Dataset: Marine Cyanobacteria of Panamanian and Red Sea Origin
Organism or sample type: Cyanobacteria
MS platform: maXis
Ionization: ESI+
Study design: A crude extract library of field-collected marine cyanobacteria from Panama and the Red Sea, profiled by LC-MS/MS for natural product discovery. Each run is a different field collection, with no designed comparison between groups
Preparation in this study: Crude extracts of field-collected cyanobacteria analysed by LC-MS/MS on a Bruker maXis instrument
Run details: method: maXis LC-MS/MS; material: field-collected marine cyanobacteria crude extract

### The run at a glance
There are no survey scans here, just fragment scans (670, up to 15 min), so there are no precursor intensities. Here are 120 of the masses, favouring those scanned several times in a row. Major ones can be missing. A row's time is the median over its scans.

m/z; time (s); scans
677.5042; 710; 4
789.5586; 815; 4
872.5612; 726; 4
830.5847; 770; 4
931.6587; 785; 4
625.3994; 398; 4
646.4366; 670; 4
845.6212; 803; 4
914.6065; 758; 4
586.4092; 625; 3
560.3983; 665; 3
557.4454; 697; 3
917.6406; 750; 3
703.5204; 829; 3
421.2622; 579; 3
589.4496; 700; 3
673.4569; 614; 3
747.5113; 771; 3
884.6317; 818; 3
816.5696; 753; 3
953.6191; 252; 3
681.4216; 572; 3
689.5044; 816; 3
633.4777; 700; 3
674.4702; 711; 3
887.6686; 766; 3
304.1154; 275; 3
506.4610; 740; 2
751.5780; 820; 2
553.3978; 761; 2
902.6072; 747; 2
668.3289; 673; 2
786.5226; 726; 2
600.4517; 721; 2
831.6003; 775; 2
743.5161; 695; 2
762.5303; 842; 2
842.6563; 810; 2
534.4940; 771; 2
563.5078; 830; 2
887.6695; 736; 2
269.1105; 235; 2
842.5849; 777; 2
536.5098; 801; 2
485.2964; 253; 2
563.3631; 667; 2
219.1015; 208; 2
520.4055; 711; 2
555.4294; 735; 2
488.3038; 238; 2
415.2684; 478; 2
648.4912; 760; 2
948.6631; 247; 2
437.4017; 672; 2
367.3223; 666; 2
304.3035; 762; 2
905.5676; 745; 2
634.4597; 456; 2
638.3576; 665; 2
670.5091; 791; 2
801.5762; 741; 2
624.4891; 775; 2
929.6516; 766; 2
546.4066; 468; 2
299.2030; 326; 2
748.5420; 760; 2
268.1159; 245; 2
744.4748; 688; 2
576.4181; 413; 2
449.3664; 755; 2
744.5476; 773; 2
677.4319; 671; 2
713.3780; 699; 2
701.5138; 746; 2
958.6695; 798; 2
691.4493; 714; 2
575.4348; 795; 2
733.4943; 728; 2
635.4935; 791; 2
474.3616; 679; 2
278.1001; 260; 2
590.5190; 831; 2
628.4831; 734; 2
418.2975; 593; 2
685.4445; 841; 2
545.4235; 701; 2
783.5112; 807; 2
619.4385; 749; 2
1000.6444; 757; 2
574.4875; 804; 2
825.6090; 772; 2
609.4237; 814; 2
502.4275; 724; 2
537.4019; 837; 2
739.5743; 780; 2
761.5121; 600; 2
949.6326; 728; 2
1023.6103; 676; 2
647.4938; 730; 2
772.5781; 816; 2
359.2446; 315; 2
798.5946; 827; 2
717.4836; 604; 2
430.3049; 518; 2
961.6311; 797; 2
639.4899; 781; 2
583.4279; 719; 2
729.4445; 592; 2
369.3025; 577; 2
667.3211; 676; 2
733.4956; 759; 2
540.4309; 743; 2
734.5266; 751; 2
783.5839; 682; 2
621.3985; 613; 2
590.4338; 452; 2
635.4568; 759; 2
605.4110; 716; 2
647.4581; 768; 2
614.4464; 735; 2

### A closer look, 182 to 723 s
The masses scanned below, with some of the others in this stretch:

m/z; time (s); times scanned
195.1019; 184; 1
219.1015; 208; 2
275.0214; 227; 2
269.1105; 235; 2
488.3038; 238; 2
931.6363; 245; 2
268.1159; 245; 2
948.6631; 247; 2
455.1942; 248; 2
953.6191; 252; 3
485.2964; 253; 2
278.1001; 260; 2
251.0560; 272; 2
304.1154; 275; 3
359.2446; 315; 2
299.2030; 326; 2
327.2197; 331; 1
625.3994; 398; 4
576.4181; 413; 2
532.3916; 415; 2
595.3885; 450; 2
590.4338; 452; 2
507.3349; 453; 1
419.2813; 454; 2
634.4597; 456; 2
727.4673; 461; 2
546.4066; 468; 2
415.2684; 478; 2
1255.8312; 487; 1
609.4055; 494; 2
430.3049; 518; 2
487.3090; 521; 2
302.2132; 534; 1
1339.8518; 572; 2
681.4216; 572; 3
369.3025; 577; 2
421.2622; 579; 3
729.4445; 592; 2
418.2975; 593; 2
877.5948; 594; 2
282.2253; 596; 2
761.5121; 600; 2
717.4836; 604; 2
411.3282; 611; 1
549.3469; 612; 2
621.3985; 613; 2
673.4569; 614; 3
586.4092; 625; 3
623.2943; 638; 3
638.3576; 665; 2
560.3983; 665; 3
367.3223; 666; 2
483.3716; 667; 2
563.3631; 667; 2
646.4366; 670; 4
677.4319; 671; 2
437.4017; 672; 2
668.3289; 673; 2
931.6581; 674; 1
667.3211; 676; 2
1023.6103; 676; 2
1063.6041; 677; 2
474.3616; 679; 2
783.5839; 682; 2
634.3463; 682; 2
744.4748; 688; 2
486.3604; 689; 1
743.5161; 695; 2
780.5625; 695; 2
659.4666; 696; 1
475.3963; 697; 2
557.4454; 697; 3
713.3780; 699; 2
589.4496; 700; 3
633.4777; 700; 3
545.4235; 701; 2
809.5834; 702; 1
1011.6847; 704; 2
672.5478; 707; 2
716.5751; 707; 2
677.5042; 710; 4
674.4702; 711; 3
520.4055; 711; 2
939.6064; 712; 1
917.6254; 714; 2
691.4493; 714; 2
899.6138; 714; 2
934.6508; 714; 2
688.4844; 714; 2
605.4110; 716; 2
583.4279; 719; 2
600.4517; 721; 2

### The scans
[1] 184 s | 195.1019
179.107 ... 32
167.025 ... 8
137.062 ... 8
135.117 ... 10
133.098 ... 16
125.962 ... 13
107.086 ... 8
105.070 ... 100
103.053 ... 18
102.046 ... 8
Composition C11H15O3+; not identified further.
Peak formulas, by exact mass:
  107.086 C8H11+
  105.070 C8H9+
  103.053 C8H7+

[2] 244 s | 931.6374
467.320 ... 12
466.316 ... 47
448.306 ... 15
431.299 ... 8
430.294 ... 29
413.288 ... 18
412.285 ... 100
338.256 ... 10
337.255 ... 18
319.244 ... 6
Composition C52H87N2O12+; not identified further. Likely class: Steroids and steroid derivatives.
Peak formulas, by exact mass:
  448.306 C26H42NO5+
  430.294 C26H40NO4+
  412.285 C26H38NO3+
  338.256 C16H36NO6+
  319.244 C24H31+

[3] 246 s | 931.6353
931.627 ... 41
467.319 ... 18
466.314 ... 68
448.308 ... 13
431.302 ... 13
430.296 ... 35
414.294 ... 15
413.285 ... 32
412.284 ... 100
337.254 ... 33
Composition C52H87N2O12+; not identified further. Likely class: Steroids and steroid derivatives.
Peak formulas, by exact mass:
  931.627 precursor
  448.308 C26H42NO5+
  430.296 C26H40NO4+
  412.284 C26H38NO3+
  337.254 C24H33O+

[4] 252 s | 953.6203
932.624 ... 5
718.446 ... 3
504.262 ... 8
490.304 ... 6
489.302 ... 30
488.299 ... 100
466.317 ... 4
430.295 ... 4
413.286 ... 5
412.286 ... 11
Composition C52H86N2NaO12+; not identified further. Likely class: Steroids and steroid derivatives.

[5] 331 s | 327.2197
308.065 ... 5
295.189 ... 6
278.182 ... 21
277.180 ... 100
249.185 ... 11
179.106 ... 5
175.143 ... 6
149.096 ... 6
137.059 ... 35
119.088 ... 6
Ion C18H31O5+, likely [M+H]+ of C18H30O5; structure open.
Peak formulas, by exact mass:
  295.189 C17H27O4+
  277.180 C17H25O3+
  249.185 C16H25O2+
  179.106 C11H15O2+
  149.096 C10H13O+
  137.059 C8H9O2+
Possible structures for C18H30O5 [M+H]+ (probability):
  11-(2-methoxy-3,4-dimethyl-5-oxofuran-2-yl)undecanoic acid, COC1(CCCCCCCCCCC(=O)O)OC(=O)C(C)=C1C: 0.41
  COC(=O)CCCCCCCCCCC1(O)OC(=O)C(C)=C1C: 0.11
  not listed: 0.48

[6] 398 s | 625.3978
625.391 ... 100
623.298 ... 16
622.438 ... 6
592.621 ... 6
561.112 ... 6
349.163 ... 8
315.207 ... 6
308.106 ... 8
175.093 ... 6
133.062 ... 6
Best ion formula, uncertain: C32H58NaO10+. This ion alone may not settle the call.

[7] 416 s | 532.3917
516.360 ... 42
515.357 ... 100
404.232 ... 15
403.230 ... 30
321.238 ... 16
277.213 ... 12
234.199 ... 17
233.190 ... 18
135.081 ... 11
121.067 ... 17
Likely CC(C)(C)CC(C)(C)c1ccc(OCCOCCOCCOCCOCCOCCOCCO)cc1 (C28H50O8, [M+NH4]+). Likely class: Benzene and substituted derivatives.
Peak formulas, by exact mass:
  515.357 C28H51O8+
  404.232 C19H34NO8+
  403.230 C20H35O8+
  277.213 C18H29O2+
  233.190 C16H25O+
  135.081 C9H11O+
Possible structures for C28H50O8 [M+NH4]+ (probability):
  CC(C)(C)CC(C)(C)c1ccc(OCCOCCOCCOCCOCCOCCOCCO)cc1: 0.74
  CCCCCC(C)(C)c1ccc(OCCOCCOCCOCCOCCOCCOCCO)cc1: 0.04
  not listed: 0.22

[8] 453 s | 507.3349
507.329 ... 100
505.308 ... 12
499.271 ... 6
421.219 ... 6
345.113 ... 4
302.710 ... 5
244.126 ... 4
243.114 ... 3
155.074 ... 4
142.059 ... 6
Best ion formula, uncertain: C29H47O7+. This scan alone may not settle the call.

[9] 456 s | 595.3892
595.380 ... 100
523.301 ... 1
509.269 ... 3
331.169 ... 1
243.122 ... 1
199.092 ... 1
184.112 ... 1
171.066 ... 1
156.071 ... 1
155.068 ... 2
Best ion formula, uncertain: C33H55O9+.

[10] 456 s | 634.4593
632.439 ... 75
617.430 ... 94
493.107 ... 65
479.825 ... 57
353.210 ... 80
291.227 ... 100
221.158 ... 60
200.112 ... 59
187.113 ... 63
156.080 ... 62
Best ion formula, uncertain: C33H64NO10+. This scan alone may not settle the call.

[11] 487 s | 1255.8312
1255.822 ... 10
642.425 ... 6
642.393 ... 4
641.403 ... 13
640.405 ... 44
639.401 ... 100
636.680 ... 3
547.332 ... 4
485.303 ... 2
Best ion formula, uncertain: C66H120NaO20+. This ion alone may not settle the call. Much of the strong signal is not assigned to this ion.

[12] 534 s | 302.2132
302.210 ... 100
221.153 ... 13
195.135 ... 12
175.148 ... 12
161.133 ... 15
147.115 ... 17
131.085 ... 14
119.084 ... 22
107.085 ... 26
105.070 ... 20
Best ion formula, uncertain: C19H28NO2+. This scan alone may not settle the call.
Peak formulas, by exact mass:
  302.210 precursor
  221.153 C14H21O2+
  175.148 C13H19+
  161.133 C12H17+
  147.115 C11H15+
  131.085 C10H11+
  119.084 C9H11+
  107.085 C8H11+
  105.070 C8H9+

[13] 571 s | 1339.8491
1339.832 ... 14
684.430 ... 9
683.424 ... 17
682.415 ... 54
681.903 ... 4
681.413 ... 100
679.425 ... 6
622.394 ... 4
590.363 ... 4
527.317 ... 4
Composition C84H116NaO12+; not identified further. Much of the strong signal is not assigned to this ion.

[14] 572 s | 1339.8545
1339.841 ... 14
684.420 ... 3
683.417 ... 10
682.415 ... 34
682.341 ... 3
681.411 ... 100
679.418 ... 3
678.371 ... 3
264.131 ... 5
Composition C84H116NaO12+; not identified further. Much of the strong signal is not assigned to this ion.

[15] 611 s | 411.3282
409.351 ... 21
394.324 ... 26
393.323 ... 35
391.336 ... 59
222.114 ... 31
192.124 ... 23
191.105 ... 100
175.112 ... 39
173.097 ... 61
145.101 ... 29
Best ion formula, uncertain: C28H43O2+.

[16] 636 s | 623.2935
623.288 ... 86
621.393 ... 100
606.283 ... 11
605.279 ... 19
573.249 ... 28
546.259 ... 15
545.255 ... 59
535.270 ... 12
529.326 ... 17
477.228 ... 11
Ion C36H39N4O6+, likely [M+H]+ of C36H38N4O6; structure open. This scan alone may not settle the call.
Peak formulas, by exact mass:
  623.288 precursor
  605.279 C36H37N4O5+
  573.249 C35H33N4O4+
  545.255 C34H33N4O3+
  535.270 C33H35N4O3+
  477.228 C30H29N4O2+

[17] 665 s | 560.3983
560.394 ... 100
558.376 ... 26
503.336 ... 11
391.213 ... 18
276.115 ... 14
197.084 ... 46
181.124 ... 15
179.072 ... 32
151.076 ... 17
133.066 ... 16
Best ion formula, uncertain: C31H55NNaO6+. This scan alone may not settle the call.
Peak formulas, by exact mass:
  560.394 precursor
  503.336 C28H48NaO6+
  391.213 C20H32NaO6+
  181.124 C11H17O2+
  179.072 C10H11O3+
  151.076 C9H11O2+
  133.066 C9H9O+

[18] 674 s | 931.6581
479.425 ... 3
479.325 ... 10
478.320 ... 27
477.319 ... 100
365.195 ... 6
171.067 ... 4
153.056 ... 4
Best ion formula, uncertain: C52H92NaO12+. This ion alone may not settle the call.

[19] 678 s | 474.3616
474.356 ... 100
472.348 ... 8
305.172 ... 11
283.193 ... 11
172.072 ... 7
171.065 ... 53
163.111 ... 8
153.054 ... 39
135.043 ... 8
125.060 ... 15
Best ion formula, uncertain: C29H48NO4+. This scan alone may not settle the call.
Peak formulas, by exact mass:
  474.356 precursor
  305.172 C18H25O4+
  171.065 C8H11O4+
  163.111 C11H15O+
  153.054 C8H9O3+
  135.043 C8H7O2+
  125.060 C7H9O2+

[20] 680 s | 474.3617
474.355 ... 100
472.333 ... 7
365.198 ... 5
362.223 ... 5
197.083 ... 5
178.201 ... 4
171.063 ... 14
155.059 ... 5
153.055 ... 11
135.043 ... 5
Best ion formula, uncertain: C29H48NO4+. This scan alone may not settle the call.

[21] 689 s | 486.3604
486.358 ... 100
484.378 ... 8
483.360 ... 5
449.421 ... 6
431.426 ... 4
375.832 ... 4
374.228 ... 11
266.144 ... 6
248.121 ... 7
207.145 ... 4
Best ion formula, uncertain: C28H49NNaO4+. This ion alone may not settle the call.

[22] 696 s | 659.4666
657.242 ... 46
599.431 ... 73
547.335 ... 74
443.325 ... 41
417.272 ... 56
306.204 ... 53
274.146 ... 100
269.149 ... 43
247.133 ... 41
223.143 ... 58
Best ion formula, uncertain: C36H64N2NaO7+. The call may need more than this one scan.
Peak formulas, by exact mass:
  599.431 C35H60NaO6+
  547.335 C28H48N2NaO7+
  274.146 C16H20NO3+

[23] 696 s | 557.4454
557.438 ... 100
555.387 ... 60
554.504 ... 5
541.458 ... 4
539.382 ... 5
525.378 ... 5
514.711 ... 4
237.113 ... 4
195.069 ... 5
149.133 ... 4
Best ion formula, uncertain: C30H62NaO7+. This ion alone may not settle the call.

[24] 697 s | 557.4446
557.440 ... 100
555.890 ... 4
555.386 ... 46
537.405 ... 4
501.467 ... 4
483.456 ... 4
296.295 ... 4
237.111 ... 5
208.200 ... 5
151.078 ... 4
Best ion formula, uncertain: C30H62NaO7+. This ion alone may not settle the call.

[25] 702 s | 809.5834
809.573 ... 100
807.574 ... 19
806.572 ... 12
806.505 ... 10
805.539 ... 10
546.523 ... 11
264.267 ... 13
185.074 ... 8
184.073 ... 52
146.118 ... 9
Best ion formula, uncertain: C45H82N2O8P+.
Peak formulas, by exact mass:
  809.573 precursor
  264.267 C18H34N+
  184.073 C5H15NO4P+
  146.118 C7H16NO2+

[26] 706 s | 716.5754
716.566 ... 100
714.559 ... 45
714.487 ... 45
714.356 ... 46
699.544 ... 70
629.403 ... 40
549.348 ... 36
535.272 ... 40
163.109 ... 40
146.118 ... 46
Best ion formula, uncertain: C40H78NO9+. This scan alone may not settle the call.

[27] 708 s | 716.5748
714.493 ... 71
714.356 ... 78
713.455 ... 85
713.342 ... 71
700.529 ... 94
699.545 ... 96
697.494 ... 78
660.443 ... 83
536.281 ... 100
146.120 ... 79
Best ion formula, uncertain: C40H78NO9+. This scan alone may not settle the call.

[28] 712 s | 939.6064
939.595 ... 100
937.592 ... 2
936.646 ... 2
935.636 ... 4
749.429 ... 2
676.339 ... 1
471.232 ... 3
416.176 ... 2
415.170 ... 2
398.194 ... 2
Ion C56H84NaO10+, likely [M+Na]+ of C56H84O10; structure open. This scan alone may not settle the call.
Possible structures for C56H84O10 [M+Na]+ (probability):
  CC(C)(C)c1cc(CCC(=O)OCC(CO)(COC(=O)CCc2cc(C(C)(C)C)c(O)c(C(C)(C)C)c2)COC(=O)CCc2cc(C(C)(C)C)c(O)c(C(C)(C)C)c2)cc(C(C)(C)C)c1O: 0.31
  COCC(COC(=O)CCc1cc(C(C)C)c(O)c(C(C)(C)C)c1)(COC(=O)CCc1cc(C(C)(C)C)c(O)c(C(C)(C)C)c1)COC(=O)CCc1cc(C(C)(C)C)c(O)c(C(C)(C)C)c1: 0.05
  not listed: 0.64

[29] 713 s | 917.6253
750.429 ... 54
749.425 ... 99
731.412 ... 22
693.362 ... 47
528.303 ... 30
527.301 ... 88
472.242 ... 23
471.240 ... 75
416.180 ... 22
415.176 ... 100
Comes out with scan 28, and the two masses fit one molecule, C56H84O10, as [M+Na]+ there and [M+H]+ here. Tentatively CC(C)(C)c1cc(CCC(=O)OCC(CO)(COC(=O)CCc2cc(C(C)(C)C)c(O)c(C(C)(C)C)c2)COC(=O)CCc2cc(C(C)(C)C)c(O)c(C(C)(C)C)c2)cc(C(C)(C)C)c1O (C56H84O10, [M+H]+).
Peak formulas, by exact mass:
  749.425 C44H61O10+
  731.412 C44H59O9+
  693.362 C40H53O10+
  527.301 C31H43O7+
  471.240 C27H35O7+
  415.176 C23H27O7+
Possible structures for C56H84O10 [M+H]+ (probability):
  CC(C)(C)c1cc(CCC(=O)OCC(CO)(COC(=O)CCc2cc(C(C)(C)C)c(O)c(C(C)(C)C)c2)COC(=O)CCc2cc(C(C)(C)C)c(O)c(C(C)(C)C)c2)cc(C(C)(C)C)c1O: 0.66
  not listed: 0.34

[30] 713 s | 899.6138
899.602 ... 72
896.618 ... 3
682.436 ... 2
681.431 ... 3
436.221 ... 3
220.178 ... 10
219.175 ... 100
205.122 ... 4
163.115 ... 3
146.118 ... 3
Appears at about the same time as scan 29, and together they fit one molecule, C56H84O10, as [M+H]+ there and [M+H-H2O]+ here. The ion is then C56H83O9+.
Peak formulas, by exact mass:
  899.602 precursor
  219.175 C15H23O+
Possible structures for C56H84O10 [M+H-H2O]+ (probability):
  CC(C)(C)c1cc(CCC(=O)OCC(CO)(COC(=O)CCc2cc(C(C)(C)C)c(O)c(C(C)(C)C)c2)COC(=O)CCc2cc(C(C)(C)C)c(O)c(C(C)(C)C)c2)cc(C(C)(C)C)c1O: 0.32
  not listed: 0.68

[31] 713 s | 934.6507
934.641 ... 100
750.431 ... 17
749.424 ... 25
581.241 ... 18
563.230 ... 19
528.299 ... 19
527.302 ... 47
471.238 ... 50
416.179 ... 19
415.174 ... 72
Appears at about the same time as scan 29, and the two masses fit one molecule, C56H84O10, as [M+H]+ there and [M+NH4]+ here. So this ion is probably C56H88NO10+.
Peak formulas, by exact mass:
  934.641 precursor
  749.424 C44H61O10+
  581.241 C32H37O10+
  528.299 C30H42NO7+
  527.302 C31H43O7+

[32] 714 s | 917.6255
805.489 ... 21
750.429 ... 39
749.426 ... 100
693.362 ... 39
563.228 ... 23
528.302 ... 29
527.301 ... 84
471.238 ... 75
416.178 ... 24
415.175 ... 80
Comes out with scan 28, and the two masses fit one molecule, C56H84O10, as [M+Na]+ there and [M+H]+ here. Tentatively CC(C)(C)c1cc(CCC(=O)OCC(CO)(COC(=O)CCc2cc(C(C)(C)C)c(O)c(C(C)(C)C)c2)COC(=O)CCc2cc(C(C)(C)C)c(O)c(C(C)(C)C)c2)cc(C(C)(C)C)c1O (C56H84O10, [M+H]+).
Peak formulas, by exact mass:
  805.489 C48H69O10+
  749.426 C44H61O10+
  693.362 C40H53O10+
  563.228 C32H35O9+
  527.301 C31H43O7+
  471.238 C27H35O7+
  415.175 C23H27O7+
Possible structures for C56H84O10 [M+H]+ (probability):
  CC(C)(C)c1cc(CCC(=O)OCC(CO)(COC(=O)CCc2cc(C(C)(C)C)c(O)c(C(C)(C)C)c2)COC(=O)CCc2cc(C(C)(C)C)c(O)c(C(C)(C)C)c2)cc(C(C)(C)C)c1O: 0.66
  not listed: 0.34

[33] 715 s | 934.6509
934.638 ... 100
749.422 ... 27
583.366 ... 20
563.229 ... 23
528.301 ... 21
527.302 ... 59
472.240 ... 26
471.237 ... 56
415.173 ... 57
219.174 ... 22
Appears at about the same time as scan 29, and together they fit one molecule, C56H84O10, as [M+H]+ there and [M+NH4]+ here. So this ion is probably C56H88NO10+.
Peak formulas, by exact mass:
  934.638 precursor
  749.422 C44H61O10+
  583.366 C35H51O7+
  528.301 C30H42NO7+
  527.302 C31H43O7+
  219.174 C15H23O+

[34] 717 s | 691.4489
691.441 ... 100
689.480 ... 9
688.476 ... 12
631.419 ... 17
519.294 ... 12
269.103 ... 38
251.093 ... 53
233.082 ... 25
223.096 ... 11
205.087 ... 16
Best ion formula, uncertain: C37H64NaO10+.
Peak formulas, by exact mass:
  691.441 precursor
  631.419 C35H60NaO8+
  519.294 C27H44NaO8+
  251.093 C13H15O5+
  233.082 C13H13O4+
  205.087 C12H13O3+

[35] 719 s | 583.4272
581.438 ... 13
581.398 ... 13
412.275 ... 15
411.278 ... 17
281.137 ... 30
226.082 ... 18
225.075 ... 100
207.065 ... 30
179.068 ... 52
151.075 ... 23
Best ion formula, uncertain: C33H59O8+. This ion alone may not settle the call.
Peak formulas, by exact mass:
  411.278 C23H39O6+
  281.137 C15H21O5+
  225.075 C11H13O5+
  207.065 C11H11O4+
  179.068 C10H11O3+
  151.075 C9H11O2+

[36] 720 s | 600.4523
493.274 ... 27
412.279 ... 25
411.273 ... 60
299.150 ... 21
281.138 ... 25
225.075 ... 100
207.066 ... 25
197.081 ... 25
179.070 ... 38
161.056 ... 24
Best ion formula, uncertain: C33H62NO8+. This ion alone may not settle the call.
Peak formulas, by exact mass:
  411.273 C23H39O6+
  299.150 C15H23O6+
  281.138 C15H21O5+
  225.075 C11H13O5+
  207.066 C11H11O4+
  197.081 C10H13O4+
  179.070 C10H11O3+

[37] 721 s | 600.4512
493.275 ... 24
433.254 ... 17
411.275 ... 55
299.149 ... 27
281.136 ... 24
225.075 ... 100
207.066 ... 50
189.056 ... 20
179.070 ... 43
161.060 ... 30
Best ion formula, uncertain: C33H62NO8+. This ion alone may not settle the call.
Peak formulas, by exact mass:
  411.275 C23H39O6+
  299.149 C15H23O6+
  225.075 C11H13O5+
  207.066 C11H11O4+
  189.056 C11H9O3+
  179.070 C10H11O3+
  161.060 C10H9O2+

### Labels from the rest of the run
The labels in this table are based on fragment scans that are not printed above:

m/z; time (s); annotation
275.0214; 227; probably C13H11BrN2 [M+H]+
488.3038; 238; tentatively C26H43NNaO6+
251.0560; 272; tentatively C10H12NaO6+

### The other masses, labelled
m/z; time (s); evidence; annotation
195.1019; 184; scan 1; C11H15O3+
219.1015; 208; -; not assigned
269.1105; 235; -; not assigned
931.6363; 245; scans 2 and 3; C52H87N2O12+
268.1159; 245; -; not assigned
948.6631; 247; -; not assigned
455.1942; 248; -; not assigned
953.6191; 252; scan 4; C52H86N2NaO12+
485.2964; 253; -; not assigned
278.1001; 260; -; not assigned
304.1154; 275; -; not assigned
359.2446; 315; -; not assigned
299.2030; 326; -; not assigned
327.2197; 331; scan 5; probably C18H30O5 [M+H]+
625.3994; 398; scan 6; tentatively C32H58NaO10+, in a PEG-type series, so probably a contaminant
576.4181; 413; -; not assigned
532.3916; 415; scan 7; likely CC(C)(C)CC(C)(C)c1ccc(OCCOCCOCCOCCOCCOCCOCCO)cc1, C28H50O8 [M+NH4]+, usually a lab contaminant
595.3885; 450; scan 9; tentatively C33H55O9+, in a PEG-type series, so probably a contaminant
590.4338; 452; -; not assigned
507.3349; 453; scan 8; tentatively C29H47O7+, in a PEG-type series, so probably a contaminant
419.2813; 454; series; probably an ethoxylated polymer, one of a series with steps of C2H4O
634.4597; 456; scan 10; tentatively C33H64NO10+
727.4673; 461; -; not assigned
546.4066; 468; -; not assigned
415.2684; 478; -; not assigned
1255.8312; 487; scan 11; tentatively C66H120NaO20+ (the spectrum may be mixed)
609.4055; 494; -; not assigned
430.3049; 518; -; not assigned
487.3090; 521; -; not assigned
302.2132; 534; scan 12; tentatively C19H28NO2+
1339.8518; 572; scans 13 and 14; probably C84H116NaO12+ (the spectrum may be mixed)
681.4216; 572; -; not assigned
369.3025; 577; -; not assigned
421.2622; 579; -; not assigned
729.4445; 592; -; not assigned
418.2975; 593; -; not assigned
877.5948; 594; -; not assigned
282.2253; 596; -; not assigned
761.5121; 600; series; probably an ethoxylated polymer, one of a series with steps of C2H4O
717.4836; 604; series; probably an ethoxylated polymer, one of a series with steps of C2H4O
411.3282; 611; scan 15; tentatively C28H43O2+
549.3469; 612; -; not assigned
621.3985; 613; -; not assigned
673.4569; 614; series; probably an ethoxylated polymer, one of a series with steps of C2H4O
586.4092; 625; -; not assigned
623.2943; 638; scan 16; probably C36H38N4O6 [M+H]+
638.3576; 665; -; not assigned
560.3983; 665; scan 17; tentatively C31H55NNaO6+
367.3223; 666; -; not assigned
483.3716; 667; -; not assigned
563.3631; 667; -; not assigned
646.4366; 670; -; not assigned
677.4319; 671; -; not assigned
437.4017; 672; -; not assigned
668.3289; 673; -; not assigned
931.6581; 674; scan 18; tentatively C52H92NaO12+
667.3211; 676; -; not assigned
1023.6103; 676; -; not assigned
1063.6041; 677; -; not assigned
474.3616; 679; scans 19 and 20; tentatively C29H48NO4+
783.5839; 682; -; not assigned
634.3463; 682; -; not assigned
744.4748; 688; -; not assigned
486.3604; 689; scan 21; tentatively C28H49NNaO4+
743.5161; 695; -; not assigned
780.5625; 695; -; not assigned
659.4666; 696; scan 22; tentatively C36H64N2NaO7+
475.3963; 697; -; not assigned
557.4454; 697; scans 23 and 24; tentatively C30H62NaO7+
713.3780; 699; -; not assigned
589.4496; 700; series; probably an ethoxylated polymer, one of a series with steps of C2H4O
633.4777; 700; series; probably an ethoxylated polymer, one of a series with steps of C2H4O
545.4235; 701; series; probably an ethoxylated polymer, one of a series with steps of C2H4O
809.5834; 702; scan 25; tentatively C45H82N2O8P+
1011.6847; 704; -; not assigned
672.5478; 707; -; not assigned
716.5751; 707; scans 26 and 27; tentatively C40H78NO9+
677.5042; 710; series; probably an ethoxylated polymer, one of a series with steps of C2H4O
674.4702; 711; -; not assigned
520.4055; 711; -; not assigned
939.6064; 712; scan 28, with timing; probably [M+Na]+ of the molecule that gives 917.6254 (C56H84O10), usually a lab contaminant
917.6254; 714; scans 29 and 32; tentatively CC(C)(C)c1cc(CCC(=O)OCC(CO)(COC(=O)CCc2cc(C(C)(C)C)c(O)c(C(C)(C)C)c2)COC(=O)CCc2cc(C(C)(C)C)c(O)c(C(C)(C)C)c2)cc(C(C)(C)C)c1O, C56H84O10 [M+H]+, usually a lab contaminant
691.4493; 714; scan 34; tentatively C37H64NaO10+
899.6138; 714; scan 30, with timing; probably [M+H-H2O]+ of the molecule that gives 917.6254 (C56H84O10), usually a lab contaminant
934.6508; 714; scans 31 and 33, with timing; probably [M+NH4]+ of the molecule that gives 917.6254 (C56H84O10), usually a lab contaminant
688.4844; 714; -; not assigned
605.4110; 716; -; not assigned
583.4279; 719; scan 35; tentatively C33H59O8+
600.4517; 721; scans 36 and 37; tentatively C33H62NO8+

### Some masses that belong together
- At 714 s, 4 masses probably come from one molecule, tentatively CC(C)(C)c1cc(CCC(=O)OCC(CO)(COC(=O)CCc2cc(C(C)(C)C)c(O)c(C(C)(C)C)c2)COC(=O)CCc2cc(C(C)(C)C)c(O)c(C(C)(C)C)c2)cc(C(C)(C)C)c1O (C56H84O10), usually a lab contaminant: 917.6254 [M+H]+, 939.6064 [M+Na]+, 934.6508 [M+NH4]+ and 899.6138 [M+H-H2O]+.